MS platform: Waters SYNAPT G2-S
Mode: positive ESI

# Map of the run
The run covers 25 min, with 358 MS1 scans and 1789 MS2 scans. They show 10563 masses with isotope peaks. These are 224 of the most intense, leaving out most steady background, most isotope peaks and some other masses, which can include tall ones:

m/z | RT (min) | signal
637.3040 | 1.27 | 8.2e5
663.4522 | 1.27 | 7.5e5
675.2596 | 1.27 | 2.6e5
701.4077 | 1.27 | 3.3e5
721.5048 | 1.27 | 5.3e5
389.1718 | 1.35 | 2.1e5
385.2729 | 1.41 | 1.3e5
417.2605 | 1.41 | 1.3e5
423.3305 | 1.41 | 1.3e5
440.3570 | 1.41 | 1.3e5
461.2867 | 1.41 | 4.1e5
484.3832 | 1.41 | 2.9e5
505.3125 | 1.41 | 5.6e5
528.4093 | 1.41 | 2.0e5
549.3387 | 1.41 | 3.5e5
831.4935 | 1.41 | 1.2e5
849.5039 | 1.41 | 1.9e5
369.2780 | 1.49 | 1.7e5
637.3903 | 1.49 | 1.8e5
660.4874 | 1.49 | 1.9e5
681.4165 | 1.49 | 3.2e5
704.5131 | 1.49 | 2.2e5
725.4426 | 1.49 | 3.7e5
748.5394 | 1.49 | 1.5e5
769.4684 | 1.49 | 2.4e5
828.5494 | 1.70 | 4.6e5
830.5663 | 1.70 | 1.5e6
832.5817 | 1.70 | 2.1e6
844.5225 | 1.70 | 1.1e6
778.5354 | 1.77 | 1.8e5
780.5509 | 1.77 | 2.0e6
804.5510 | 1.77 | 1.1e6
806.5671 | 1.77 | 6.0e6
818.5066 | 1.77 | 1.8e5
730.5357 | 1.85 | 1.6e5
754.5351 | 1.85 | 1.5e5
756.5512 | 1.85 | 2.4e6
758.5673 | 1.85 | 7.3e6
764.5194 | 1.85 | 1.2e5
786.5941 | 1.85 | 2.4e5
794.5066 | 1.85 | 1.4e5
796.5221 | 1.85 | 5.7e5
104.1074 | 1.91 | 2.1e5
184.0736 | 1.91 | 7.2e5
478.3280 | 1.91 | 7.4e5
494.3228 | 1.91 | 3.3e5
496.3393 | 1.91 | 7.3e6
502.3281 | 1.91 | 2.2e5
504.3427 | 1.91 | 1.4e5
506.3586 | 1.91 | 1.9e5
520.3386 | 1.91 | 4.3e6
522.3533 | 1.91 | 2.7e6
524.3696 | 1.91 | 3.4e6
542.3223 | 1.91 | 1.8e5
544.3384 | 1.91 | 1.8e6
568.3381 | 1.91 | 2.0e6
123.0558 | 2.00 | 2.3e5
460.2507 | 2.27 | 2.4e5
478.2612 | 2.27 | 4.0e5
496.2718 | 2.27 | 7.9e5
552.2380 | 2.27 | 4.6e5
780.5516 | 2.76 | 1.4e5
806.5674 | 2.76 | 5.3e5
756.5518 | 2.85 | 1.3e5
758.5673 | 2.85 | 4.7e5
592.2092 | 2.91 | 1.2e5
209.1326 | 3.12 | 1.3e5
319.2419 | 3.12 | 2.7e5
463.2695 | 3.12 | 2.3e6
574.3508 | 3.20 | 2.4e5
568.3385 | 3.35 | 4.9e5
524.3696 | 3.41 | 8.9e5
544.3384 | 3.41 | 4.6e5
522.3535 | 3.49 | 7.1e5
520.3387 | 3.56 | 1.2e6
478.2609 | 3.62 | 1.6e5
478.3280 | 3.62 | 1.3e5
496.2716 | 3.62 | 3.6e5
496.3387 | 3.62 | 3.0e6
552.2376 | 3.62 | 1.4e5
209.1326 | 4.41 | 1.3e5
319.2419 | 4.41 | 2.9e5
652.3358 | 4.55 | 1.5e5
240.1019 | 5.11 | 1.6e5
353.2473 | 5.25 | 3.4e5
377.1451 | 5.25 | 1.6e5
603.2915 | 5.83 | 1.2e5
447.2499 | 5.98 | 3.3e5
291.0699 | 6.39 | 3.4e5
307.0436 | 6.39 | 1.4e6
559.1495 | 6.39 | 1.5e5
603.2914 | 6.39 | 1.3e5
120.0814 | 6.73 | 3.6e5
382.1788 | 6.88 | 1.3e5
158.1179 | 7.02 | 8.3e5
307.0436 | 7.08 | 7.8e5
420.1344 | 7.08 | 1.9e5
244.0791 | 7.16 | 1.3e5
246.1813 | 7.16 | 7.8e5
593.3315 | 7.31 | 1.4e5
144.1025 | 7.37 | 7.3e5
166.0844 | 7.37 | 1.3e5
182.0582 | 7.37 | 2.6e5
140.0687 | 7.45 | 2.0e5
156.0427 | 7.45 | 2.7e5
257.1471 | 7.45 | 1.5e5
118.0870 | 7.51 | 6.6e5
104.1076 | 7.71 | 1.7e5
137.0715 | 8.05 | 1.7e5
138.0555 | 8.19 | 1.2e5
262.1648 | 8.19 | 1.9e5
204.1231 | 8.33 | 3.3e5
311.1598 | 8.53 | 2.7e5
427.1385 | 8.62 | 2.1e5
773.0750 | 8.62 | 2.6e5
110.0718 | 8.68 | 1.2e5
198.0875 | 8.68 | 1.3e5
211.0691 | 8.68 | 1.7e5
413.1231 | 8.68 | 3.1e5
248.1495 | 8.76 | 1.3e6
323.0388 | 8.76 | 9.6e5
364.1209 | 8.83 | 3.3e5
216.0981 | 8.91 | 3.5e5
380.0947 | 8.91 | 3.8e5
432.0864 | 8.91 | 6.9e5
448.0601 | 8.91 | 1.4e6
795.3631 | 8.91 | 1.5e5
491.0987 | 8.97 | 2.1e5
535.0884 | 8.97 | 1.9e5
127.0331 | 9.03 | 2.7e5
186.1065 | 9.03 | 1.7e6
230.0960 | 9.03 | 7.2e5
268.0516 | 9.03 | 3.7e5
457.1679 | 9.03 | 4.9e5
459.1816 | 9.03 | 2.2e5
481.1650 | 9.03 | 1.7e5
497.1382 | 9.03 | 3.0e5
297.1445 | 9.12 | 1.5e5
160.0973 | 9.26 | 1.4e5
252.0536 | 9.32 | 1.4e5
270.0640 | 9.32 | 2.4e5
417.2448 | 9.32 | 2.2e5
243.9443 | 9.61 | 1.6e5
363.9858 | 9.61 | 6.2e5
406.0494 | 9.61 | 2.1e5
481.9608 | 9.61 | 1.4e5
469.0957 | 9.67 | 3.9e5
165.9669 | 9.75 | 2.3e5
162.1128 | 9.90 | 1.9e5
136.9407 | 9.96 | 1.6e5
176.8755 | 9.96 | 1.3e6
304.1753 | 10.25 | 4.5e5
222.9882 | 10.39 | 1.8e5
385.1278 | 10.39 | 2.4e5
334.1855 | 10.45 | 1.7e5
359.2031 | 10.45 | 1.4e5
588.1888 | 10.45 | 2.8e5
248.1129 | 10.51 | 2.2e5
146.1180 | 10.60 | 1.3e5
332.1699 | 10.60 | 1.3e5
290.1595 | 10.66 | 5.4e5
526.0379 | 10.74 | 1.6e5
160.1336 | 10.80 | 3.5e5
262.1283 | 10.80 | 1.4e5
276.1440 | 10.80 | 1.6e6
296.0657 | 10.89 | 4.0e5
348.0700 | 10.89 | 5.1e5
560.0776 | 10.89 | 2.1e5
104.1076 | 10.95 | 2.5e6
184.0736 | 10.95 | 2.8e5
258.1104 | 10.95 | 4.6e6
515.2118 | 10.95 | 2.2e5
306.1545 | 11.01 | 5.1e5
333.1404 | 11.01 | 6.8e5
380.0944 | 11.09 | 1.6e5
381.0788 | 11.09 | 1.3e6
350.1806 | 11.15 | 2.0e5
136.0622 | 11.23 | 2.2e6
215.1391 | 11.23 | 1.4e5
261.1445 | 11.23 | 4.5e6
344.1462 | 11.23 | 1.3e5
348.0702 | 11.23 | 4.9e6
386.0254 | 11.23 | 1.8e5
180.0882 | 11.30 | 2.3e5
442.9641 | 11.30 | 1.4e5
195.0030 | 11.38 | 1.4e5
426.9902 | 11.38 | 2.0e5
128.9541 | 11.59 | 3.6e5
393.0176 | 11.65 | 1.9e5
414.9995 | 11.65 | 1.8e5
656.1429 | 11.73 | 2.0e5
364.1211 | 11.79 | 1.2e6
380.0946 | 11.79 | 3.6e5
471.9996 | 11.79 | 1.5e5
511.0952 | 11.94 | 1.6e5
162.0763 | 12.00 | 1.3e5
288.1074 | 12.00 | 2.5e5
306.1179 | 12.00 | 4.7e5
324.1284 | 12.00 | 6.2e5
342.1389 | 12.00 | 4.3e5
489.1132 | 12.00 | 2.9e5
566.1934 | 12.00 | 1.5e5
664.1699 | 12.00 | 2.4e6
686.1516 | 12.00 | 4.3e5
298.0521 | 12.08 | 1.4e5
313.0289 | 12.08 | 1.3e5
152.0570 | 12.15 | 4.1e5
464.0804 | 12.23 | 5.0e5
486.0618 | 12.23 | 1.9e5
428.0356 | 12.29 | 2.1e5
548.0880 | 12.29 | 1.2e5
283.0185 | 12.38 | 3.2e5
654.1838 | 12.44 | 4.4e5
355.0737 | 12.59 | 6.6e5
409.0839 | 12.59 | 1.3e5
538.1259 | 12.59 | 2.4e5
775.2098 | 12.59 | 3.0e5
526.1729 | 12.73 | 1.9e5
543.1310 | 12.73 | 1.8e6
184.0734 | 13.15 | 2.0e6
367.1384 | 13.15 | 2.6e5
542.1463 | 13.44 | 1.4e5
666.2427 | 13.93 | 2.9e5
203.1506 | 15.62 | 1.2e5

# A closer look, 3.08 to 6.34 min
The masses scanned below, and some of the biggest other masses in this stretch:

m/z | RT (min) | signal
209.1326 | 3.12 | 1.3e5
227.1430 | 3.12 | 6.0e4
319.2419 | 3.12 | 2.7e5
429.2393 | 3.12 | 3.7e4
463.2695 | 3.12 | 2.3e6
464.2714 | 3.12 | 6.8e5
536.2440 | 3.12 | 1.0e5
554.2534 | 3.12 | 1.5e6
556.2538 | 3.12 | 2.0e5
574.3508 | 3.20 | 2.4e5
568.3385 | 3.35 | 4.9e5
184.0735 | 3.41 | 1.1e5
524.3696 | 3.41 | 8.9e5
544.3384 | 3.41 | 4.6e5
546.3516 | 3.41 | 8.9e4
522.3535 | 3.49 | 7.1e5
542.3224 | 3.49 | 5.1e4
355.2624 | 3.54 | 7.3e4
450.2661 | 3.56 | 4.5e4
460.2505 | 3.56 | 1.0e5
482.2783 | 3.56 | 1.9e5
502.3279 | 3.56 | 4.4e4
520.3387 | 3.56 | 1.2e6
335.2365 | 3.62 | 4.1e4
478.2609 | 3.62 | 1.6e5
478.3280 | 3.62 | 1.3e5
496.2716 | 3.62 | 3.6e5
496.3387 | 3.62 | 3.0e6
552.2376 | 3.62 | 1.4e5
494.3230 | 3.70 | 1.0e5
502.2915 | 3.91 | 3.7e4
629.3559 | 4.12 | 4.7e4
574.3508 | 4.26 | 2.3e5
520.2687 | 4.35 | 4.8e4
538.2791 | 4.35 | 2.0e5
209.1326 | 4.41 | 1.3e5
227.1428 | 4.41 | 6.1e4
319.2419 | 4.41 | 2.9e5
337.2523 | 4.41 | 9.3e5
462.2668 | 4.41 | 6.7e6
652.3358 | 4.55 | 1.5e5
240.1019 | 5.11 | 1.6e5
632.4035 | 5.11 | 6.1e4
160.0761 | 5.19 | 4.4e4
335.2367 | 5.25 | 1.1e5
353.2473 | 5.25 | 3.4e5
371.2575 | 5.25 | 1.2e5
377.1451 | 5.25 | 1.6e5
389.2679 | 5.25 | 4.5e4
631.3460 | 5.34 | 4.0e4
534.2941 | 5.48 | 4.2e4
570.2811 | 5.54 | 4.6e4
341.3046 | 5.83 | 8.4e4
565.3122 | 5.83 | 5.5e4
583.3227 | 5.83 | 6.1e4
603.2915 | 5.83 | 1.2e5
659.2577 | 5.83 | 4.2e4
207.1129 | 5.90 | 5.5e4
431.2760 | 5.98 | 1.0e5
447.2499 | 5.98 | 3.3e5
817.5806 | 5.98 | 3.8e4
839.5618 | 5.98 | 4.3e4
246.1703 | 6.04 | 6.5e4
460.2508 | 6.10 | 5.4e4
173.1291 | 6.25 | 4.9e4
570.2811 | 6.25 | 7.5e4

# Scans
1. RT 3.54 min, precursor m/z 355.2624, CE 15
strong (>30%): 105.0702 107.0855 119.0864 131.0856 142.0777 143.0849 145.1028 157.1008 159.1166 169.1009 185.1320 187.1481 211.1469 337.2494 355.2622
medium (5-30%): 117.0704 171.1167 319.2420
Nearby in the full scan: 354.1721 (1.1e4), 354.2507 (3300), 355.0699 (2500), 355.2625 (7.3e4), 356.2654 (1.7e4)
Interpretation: Ion formula C24H35O2+; adduct and structure open.
Peak assignments: 105.0702 = C8H9+ | 107.0855 = C8H11+ | 117.0704 = C9H9+ | 119.0864 = C9H11+ | 131.0856 = C10H11+ | 142.0777 = C11H10+• | 143.0849 = C11H11+ | 157.1008 = C12H13+ | 159.1166 = C12H15+ | 169.1009 = C13H13+ | 171.1167 = C13H15+ | 185.1320 = C14H17+ | 187.1481 = C14H19+ | 319.2420 = C24H31+ | 355.2622 = precursor

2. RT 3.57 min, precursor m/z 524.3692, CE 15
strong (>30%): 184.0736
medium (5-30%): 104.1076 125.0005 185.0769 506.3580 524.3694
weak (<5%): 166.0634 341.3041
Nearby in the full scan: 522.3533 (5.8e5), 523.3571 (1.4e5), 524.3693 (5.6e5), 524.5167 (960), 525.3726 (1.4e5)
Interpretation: LPC 18:0, C26H54NO7P, [M+H]+; lysophosphatidylcholine by its class-specific fragments. Branching and the place of the chain on the backbone are not determined.
Peak assignments: 104.1076 = C5H14NO+ | 125.0005 = C2H6O4P+ | 166.0634 = C5H13NO3P+ | 184.0736 = C5H15NO4P+ | 524.3694 = precursor

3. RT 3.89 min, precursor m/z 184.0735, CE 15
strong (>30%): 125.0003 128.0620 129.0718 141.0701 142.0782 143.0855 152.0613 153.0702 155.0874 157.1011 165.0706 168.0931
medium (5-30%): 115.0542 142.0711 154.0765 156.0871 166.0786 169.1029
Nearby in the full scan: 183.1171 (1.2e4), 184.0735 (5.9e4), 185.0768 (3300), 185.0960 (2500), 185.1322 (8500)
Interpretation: Best ion formula, uncertain: C5H15NO4P+. A better scan would help confirm this. Much of the strong signal is not assigned to this ion.

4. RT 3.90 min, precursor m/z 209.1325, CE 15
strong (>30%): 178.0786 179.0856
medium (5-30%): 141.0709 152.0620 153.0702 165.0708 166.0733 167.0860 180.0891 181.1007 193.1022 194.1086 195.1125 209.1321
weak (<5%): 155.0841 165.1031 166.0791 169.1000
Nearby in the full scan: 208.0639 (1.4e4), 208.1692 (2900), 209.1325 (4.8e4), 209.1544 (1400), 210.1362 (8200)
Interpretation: Best ion formula, uncertain: C16H17+. Another ion of the same compound would help confirm this.
Peak assignments: 141.0709 = C11H9+ | 152.0620 = C12H8+• | 153.0702 = C12H9+ | 165.0708 = C13H9+ | 167.0860 = C13H11+ | 179.0856 = C14H11+ | 181.1007 = C14H13+ | 193.1022 = C15H13+ | 194.1086 = C15H14+• | 209.1321 = precursor

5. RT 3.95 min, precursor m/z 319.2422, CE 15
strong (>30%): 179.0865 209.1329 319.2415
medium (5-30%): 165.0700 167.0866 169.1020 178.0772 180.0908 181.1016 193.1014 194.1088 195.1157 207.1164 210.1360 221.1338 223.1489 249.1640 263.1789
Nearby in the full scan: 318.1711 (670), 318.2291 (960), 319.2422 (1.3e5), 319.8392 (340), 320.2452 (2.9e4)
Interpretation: Best ion formula, uncertain: C24H31+. Possibly formed in the source.
Peak assignments: 165.0700 = C13H9+ | 167.0866 = C13H11+ | 169.1020 = C13H13+ | 179.0865 = C14H11+ | 181.1016 = C14H13+ | 193.1014 = C15H13+ | 194.1088 = C15H14+• | 209.1329 = C16H17+ | 221.1338 = C17H17+ | 223.1489 = C17H19+ | 249.1640 = C19H21+ | 263.1789 = C20H23+ | 319.2415 = precursor

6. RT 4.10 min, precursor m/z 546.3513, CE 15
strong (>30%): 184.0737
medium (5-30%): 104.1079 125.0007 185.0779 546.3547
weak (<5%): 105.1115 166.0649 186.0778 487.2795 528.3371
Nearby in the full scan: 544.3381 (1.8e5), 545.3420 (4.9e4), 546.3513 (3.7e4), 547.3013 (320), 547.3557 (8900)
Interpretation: This mass peaks at the same time as that of scan 2, and together they fit one molecule, C26H54NO7P, as [M+H]+ there and [M+Na]+ here. Going by this scan only: Likely formula C28H52NO7P ([M+H]+, ion C28H53NO7P+).
Peak assignments: 104.1079 = C5H14NO+ | 125.0007 = C2H6O4P+ | 184.0737 = C5H15NO4P+ | 546.3547 = precursor

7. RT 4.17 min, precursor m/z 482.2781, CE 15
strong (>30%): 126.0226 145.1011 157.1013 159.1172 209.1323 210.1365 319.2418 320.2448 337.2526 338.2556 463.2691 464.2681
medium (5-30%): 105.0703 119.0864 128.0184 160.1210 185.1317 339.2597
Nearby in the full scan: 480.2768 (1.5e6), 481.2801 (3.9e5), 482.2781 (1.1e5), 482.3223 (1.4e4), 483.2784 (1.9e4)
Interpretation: Precursor loses H2O to 464.2681. By mass alone: 159.1172 C12H15+, 157.1013 C12H13+, 145.1011 C11H13+, 119.0864 C9H11+, 105.0703 C8H9+.

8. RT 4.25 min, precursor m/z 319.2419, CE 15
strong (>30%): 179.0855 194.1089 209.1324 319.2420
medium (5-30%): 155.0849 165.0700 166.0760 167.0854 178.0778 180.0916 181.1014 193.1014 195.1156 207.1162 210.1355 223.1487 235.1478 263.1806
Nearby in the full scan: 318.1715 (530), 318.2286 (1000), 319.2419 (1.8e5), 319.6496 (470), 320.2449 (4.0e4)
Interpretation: Best ion formula, uncertain: C24H31+. Another ion of the same compound would help confirm this.
Peak assignments: 155.0849 = C12H11+ | 165.0700 = C13H9+ | 167.0854 = C13H11+ | 178.0778 = C14H10+• | 179.0855 = C14H11+ | 181.1014 = C14H13+ | 193.1014 = C15H13+ | 194.1089 = C15H14+• | 209.1324 = C16H17+ | 223.1487 = C17H19+ | 235.1478 = C18H19+ | 263.1806 = C20H23+ | 319.2420 = precursor

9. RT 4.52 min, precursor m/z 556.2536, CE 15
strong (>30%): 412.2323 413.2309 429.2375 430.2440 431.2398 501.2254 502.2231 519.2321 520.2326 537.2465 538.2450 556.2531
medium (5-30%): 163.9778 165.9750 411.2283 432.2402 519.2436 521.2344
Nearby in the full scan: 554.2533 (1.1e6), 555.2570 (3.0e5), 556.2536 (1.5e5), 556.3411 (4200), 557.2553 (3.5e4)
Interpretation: Candidate ion formulas, none certain: C30H37F2N3O3P+, score 0.12. Precursor loses H2O to 538.2450, 3 H2O to 502.2231.

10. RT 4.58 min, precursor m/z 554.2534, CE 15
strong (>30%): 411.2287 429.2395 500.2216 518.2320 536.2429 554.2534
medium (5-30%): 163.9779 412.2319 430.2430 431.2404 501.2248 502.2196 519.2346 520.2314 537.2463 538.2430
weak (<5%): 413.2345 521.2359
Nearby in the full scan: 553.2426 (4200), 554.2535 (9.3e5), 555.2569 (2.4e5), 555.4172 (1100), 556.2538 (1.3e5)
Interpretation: Ion formula C26H45KNO7S+; adduct and structure open. Another ion of the same compound would help confirm this.

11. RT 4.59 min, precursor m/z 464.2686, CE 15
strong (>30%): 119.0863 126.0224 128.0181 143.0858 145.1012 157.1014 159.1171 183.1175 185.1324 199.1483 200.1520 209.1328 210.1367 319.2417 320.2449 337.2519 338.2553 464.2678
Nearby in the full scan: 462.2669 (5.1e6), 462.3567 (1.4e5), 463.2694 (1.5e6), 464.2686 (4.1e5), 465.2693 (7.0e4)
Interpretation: By mass alone: 159.1171 C12H15+, 157.1014 C12H13+, 145.1012 C11H13+, 143.0858 C11H11+, 119.0863 C9H11+.

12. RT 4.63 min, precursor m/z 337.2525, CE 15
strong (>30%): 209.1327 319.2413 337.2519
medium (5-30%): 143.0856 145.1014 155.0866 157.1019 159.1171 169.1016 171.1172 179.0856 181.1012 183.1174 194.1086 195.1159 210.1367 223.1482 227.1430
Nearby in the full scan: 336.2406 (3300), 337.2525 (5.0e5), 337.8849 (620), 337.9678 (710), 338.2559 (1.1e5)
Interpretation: Reads as calcium adduct ion (CaC18H37N2O+).

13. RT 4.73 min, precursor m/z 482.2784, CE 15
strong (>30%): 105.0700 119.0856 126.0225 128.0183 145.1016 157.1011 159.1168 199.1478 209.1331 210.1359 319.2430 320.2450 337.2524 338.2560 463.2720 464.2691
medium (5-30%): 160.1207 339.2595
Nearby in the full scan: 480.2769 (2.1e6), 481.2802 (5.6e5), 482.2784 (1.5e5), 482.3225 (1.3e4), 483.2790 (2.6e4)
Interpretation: Precursor loses H2O to 464.2691. By mass alone: 159.1168 C12H15+, 157.1011 C12H13+, 145.1016 C11H13+, 119.0856 C9H11+, 105.0700 C8H9+.

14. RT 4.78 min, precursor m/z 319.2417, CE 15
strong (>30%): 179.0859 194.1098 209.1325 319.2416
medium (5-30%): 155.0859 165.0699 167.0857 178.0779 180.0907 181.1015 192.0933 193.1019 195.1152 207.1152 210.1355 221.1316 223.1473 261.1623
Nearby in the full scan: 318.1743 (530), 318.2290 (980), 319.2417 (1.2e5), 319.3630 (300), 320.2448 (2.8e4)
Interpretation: Best ion formula, uncertain: C24H31+. Another ion of the same compound would help confirm this.
Peak assignments: 155.0859 = C12H11+ | 165.0699 = C13H9+ | 167.0857 = C13H11+ | 178.0779 = C14H10+• | 179.0859 = C14H11+ | 181.1015 = C14H13+ | 193.1019 = C15H13+ | 194.1098 = C15H14+• | 209.1325 = C16H17+ | 319.2416 = precursor

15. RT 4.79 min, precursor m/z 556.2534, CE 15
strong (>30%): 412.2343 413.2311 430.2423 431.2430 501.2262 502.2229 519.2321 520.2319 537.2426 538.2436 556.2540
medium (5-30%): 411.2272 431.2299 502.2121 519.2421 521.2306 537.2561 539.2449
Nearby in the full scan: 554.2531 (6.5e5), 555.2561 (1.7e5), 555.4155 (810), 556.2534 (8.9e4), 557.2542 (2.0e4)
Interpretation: Candidate ion formulas, none certain: C30H37F2N3O3P+, score 0.12. Precursor loses H2O to 538.2436, 3 H2O to 502.2229.

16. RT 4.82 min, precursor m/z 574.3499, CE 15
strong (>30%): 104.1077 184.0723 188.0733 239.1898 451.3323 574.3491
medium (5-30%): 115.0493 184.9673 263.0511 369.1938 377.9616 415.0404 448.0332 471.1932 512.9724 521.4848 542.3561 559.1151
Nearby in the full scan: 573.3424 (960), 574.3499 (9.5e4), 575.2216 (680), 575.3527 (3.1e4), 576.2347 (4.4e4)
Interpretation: Best ion formula, uncertain: C29H53NO8P+.

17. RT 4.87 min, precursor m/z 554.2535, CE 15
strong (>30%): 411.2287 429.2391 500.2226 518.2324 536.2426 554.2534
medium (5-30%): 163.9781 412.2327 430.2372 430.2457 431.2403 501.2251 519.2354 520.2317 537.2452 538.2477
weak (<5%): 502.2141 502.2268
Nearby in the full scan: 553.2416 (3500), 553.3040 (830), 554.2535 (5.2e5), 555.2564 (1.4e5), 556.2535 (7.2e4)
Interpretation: Best ion formula, uncertain: C26H45KNO7S+. Another ion of the same compound would help confirm this.

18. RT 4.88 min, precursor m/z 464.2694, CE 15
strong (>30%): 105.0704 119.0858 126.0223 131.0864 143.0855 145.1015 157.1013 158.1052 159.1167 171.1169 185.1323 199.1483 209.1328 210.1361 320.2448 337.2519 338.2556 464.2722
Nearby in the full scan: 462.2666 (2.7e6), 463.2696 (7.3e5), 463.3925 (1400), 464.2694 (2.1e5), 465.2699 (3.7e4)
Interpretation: By mass alone: 171.1169 C13H15+, 159.1167 C12H15+, 157.1013 C12H13+, 145.1015 C11H13+, 143.0855 C11H11+, 131.0864 C10H11+, 119.0858 C9H11+, 105.0704 C8H9+.

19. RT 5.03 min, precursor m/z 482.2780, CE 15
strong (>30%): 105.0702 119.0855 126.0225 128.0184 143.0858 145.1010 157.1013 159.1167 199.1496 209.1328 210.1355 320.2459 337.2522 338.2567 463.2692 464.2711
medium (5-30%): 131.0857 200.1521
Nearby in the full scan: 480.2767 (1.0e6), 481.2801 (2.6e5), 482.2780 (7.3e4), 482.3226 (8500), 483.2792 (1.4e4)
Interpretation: Precursor loses H2O to 464.2711. By mass alone: 159.1167 C12H15+, 157.1013 C12H13+, 145.1010 C11H13+, 143.0858 C11H11+, 131.0857 C10H11+, 119.0855 C9H11+, 105.0702 C8H9+.

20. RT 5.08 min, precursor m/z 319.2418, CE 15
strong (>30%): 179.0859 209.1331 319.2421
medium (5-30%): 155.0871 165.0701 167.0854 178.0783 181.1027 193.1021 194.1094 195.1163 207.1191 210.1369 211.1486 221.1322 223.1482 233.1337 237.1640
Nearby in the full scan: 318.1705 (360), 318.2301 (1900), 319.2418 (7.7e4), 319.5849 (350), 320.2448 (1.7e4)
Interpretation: Best ion formula, uncertain: C24H31+. Another ion of the same compound would help confirm this.
Peak assignments: 165.0701 = C13H9+ | 167.0854 = C13H11+ | 178.0783 = C14H10+• | 179.0859 = C14H11+ | 193.1021 = C15H13+ | 194.1094 = C15H14+• | 209.1331 = C16H17+ | 211.1486 = C16H19+ | 221.1322 = C17H17+ | 223.1482 = C17H19+ | 233.1337 = C18H17+ | 237.1640 = C18H21+ | 319.2421 = precursor

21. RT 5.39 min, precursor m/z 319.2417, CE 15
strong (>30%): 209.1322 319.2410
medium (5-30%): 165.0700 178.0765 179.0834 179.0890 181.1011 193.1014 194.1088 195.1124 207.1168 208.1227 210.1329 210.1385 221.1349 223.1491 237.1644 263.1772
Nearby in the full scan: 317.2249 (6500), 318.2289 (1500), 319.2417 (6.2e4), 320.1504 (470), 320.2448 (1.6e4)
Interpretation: Best ion formula, uncertain: C24H31+. Another ion of the same compound would help confirm this.
Peak assignments: 165.0700 = C13H9+ | 181.1011 = C14H13+ | 193.1014 = C15H13+ | 194.1088 = C15H14+• | 207.1168 = C16H15+ | 209.1322 = C16H17+ | 223.1491 = C17H19+ | 237.1644 = C18H21+ | 319.2410 = precursor

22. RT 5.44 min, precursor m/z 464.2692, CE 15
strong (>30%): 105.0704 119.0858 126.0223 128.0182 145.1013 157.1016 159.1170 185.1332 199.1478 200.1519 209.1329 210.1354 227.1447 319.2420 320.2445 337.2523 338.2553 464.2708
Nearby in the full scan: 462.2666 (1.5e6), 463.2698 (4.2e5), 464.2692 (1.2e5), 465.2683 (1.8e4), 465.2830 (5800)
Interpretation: By mass alone: 159.1170 C12H15+, 157.1016 C12H13+, 145.1013 C11H13+, 119.0858 C9H11+, 105.0704 C8H9+.

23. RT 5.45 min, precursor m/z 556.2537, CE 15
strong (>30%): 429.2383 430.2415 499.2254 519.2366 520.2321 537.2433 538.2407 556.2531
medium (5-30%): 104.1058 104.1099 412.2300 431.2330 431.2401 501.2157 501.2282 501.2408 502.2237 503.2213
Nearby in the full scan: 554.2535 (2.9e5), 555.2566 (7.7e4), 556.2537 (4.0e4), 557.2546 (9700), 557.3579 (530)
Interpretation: Precursor loses 3 H2O to 502.2237.

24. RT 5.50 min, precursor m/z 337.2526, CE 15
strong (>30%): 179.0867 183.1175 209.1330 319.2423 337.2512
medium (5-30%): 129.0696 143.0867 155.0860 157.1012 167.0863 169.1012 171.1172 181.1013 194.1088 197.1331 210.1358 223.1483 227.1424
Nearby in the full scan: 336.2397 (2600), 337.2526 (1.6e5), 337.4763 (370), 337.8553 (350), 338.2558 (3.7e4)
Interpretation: Reads as calcium adduct ion (CaC18H37N2O+).

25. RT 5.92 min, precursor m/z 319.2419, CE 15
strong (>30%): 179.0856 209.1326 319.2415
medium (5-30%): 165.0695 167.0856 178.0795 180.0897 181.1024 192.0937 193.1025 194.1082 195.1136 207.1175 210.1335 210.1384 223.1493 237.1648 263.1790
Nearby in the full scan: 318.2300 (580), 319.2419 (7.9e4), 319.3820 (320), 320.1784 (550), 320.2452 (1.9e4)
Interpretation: Candidate ion formulas, none certain: C24H31+, score 0.86. If C24H31+: peaks explained: 263.1790 C20H23+, 237.1648 C18H21+, 223.1493 C17H19+, 209.1326 C16H17+, 207.1175 C16H15+, 193.1025 C15H13+, 181.1024 C14H13+, 179.0856 C14H11+, 167.0856 C13H11+, 165.0695 C13H9+.

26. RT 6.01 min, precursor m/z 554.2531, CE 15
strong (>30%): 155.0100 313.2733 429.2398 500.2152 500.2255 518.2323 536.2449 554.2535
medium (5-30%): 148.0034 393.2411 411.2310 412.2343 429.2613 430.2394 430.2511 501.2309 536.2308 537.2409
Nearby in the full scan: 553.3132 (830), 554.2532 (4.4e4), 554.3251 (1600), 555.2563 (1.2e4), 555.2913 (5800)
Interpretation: Precursor loses H2O to 536.2449, 3 H2O to 500.2255.

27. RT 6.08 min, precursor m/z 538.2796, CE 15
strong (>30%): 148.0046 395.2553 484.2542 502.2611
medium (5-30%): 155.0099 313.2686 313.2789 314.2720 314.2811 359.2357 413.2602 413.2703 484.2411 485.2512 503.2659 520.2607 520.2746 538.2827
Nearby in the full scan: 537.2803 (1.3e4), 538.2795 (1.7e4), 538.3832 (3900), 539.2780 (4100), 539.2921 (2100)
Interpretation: Likely Taurocholic acid, CC(CCC(=O)NCCS(=O)(=O)O)C1CCC2C3C(O)CC4CC(O)CCC4(C)C3CC(O)C12C or a close isomer (C26H45NO7S, [M+Na]+). Class: Steroids and steroid derivatives.
Structure candidates for C26H45NO7S [M+Na]+, most likely first: Taurocholic acid, CC(CCC(=O)NCCS(=O)(=O)O)C1CCC2C3C(O)CC4CC(O)CCC4(C)C3CC(O)C12C 0.20 | CC(CCC(=O)NCCS(=O)(=O)O)C1CCC2C3C(O)CC4CC(O)CCC4(C)C3(O)CCC12C 0.07 | CC(CCC(=O)NCCS(=O)(=O)O)C1CCC2C3CC(O)C4CC(O)CCC4(C)C3CC(O)C12C 0.07 | something else 0.66
Peak assignments: 148.0046 = C2H7NNaO3S+ | 413.2602 = C22H39NO4S+• | 413.2703 = C21H42NaO4S+ | 538.2827 = precursor

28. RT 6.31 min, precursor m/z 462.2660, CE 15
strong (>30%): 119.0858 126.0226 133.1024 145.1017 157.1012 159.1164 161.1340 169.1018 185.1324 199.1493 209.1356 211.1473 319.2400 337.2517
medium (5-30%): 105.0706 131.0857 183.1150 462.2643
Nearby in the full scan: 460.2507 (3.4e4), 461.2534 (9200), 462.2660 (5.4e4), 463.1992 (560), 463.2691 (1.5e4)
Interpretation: Likely formula C26H43NO6S ([M+H-2H2O]+, ion C26H40NO4S+).
Peak assignments: 105.0706 = C8H9+ | 119.0858 = C9H11+ | 126.0226 = C2H8NO3S+ | 131.0857 = C10H11+ | 133.1024 = C10H13+ | 145.1017 = C11H13+ | 157.1012 = C12H13+ | 159.1164 = C12H15+ | 169.1018 = C13H13+ | 185.1324 = C14H17+ | 199.1493 = C15H19+ | 209.1356 = C13H21S+ | 462.2643 = precursor

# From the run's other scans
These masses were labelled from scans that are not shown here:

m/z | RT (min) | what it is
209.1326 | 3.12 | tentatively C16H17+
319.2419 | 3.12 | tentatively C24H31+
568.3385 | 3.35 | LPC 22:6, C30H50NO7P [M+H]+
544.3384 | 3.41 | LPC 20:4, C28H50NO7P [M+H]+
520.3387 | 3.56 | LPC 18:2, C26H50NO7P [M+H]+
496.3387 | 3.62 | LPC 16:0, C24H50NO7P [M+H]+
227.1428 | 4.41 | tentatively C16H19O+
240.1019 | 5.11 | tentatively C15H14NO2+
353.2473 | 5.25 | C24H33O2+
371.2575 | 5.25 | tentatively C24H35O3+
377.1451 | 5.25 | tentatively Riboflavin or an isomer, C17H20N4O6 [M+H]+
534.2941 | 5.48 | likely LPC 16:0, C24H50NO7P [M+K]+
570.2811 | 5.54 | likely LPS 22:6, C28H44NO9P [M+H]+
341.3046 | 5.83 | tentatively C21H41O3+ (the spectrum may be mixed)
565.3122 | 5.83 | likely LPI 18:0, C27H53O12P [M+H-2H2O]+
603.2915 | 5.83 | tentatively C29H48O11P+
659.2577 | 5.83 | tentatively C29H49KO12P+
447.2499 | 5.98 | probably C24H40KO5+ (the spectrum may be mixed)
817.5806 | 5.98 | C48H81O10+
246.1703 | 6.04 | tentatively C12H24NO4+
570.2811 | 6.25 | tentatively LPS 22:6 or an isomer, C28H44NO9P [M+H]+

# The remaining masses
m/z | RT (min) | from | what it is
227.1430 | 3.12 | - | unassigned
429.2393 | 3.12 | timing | probably an in-source fragment of the molecule that gives 554.2534 (C26H45KNO7S+)
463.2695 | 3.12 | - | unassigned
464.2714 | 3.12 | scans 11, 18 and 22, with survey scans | probably an isotope peak of 463.2695
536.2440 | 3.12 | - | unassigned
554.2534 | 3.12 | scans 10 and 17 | probably C26H45KNO7S+
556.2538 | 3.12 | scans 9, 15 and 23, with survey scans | probably an isotope peak of 554.2534
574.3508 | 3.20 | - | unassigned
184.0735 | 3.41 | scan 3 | tentatively C5H15NO4P+ (the spectrum may be mixed)
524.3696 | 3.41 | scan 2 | LPC 18:0, C26H54NO7P [M+H]+
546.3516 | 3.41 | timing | probably [M+Na]+ of the molecule that gives 524.3696 (LPC 18:0)
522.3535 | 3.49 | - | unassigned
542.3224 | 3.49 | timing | probably [M+Na]+ of the molecule that gives 520.3387 (LPC 18:2)
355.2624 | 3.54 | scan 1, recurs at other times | C24H35O2+ (perhaps background, or a peak's tail)
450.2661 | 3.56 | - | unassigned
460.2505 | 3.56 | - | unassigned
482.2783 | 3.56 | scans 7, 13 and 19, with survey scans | probably an isotope peak of 480.2768
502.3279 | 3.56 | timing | probably [M+H-H2O]+ of the molecule that gives 520.3387 (LPC 18:2)
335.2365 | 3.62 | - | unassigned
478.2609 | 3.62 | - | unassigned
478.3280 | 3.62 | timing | probably [M+H-H2O]+ of the molecule that gives 496.3387 (LPC 16:0)
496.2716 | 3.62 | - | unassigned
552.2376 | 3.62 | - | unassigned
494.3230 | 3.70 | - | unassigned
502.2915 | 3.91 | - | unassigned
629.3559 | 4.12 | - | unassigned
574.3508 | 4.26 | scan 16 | tentatively C29H53NO8P+
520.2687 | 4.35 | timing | probably [M+Na]+ of the molecule that gives 462.2668 (C26H43NO6S)
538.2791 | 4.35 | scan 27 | likely Taurocholic acid or an isomer, C26H45NO7S [M+Na]+
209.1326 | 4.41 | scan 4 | tentatively C16H17+
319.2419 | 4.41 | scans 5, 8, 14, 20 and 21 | tentatively C24H31+
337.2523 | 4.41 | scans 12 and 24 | probably a calcium adduct ion
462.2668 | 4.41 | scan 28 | probably C26H43NO6S [M+H-2H2O]+
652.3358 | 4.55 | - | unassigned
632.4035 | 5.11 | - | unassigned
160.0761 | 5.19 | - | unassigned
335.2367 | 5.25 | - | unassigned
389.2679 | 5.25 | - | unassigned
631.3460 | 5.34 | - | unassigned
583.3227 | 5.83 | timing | probably [M+H-H2O]+ of the molecule that gives 565.3122 (likely LPI 18:0)
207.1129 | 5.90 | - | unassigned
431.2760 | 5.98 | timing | probably [M+Na]+ of the molecule that gives 447.2499 (C24H40O5)
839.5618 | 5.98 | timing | probably [2M+Na]+ of the molecule that gives 447.2499 (C24H40O5)
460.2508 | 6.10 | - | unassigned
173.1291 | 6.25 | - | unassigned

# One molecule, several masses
- At 3.41 min, 2 masses probably come from one molecule, LPC 18:0 (C26H54NO7P): 524.3696 [M+H]+ and 546.3516 [M+Na]+.
- At 3.56 min, 3 masses probably come from one molecule, LPC 18:2 (C26H50NO7P): 520.3387 [M+H]+, 542.3224 [M+Na]+ and 502.3279 [M+H-H2O]+.
- At 3.62 min, 2 masses probably come from one molecule, LPC 16:0 (C24H50NO7P): 496.3387 [M+H]+ and 478.3280 [M+H-H2O]+.
- At 4.41 min, 2 masses probably come from one molecule, C26H43NO6S: 462.2668 [M+H-2H2O]+ and 520.2687 [M+Na]+.
- At 5.83 min, 2 masses probably come from one molecule, likely LPI 18:0 (C27H53O12P): 565.3122 [M+H-2H2O]+ and 583.3227 [M+H-H2O]+.
- At 5.98 min, 3 masses probably come from one molecule, C24H40O5: 447.2499 [M+K]+, 431.2760 [M+Na]+ and 839.5618 [2M+Na]+.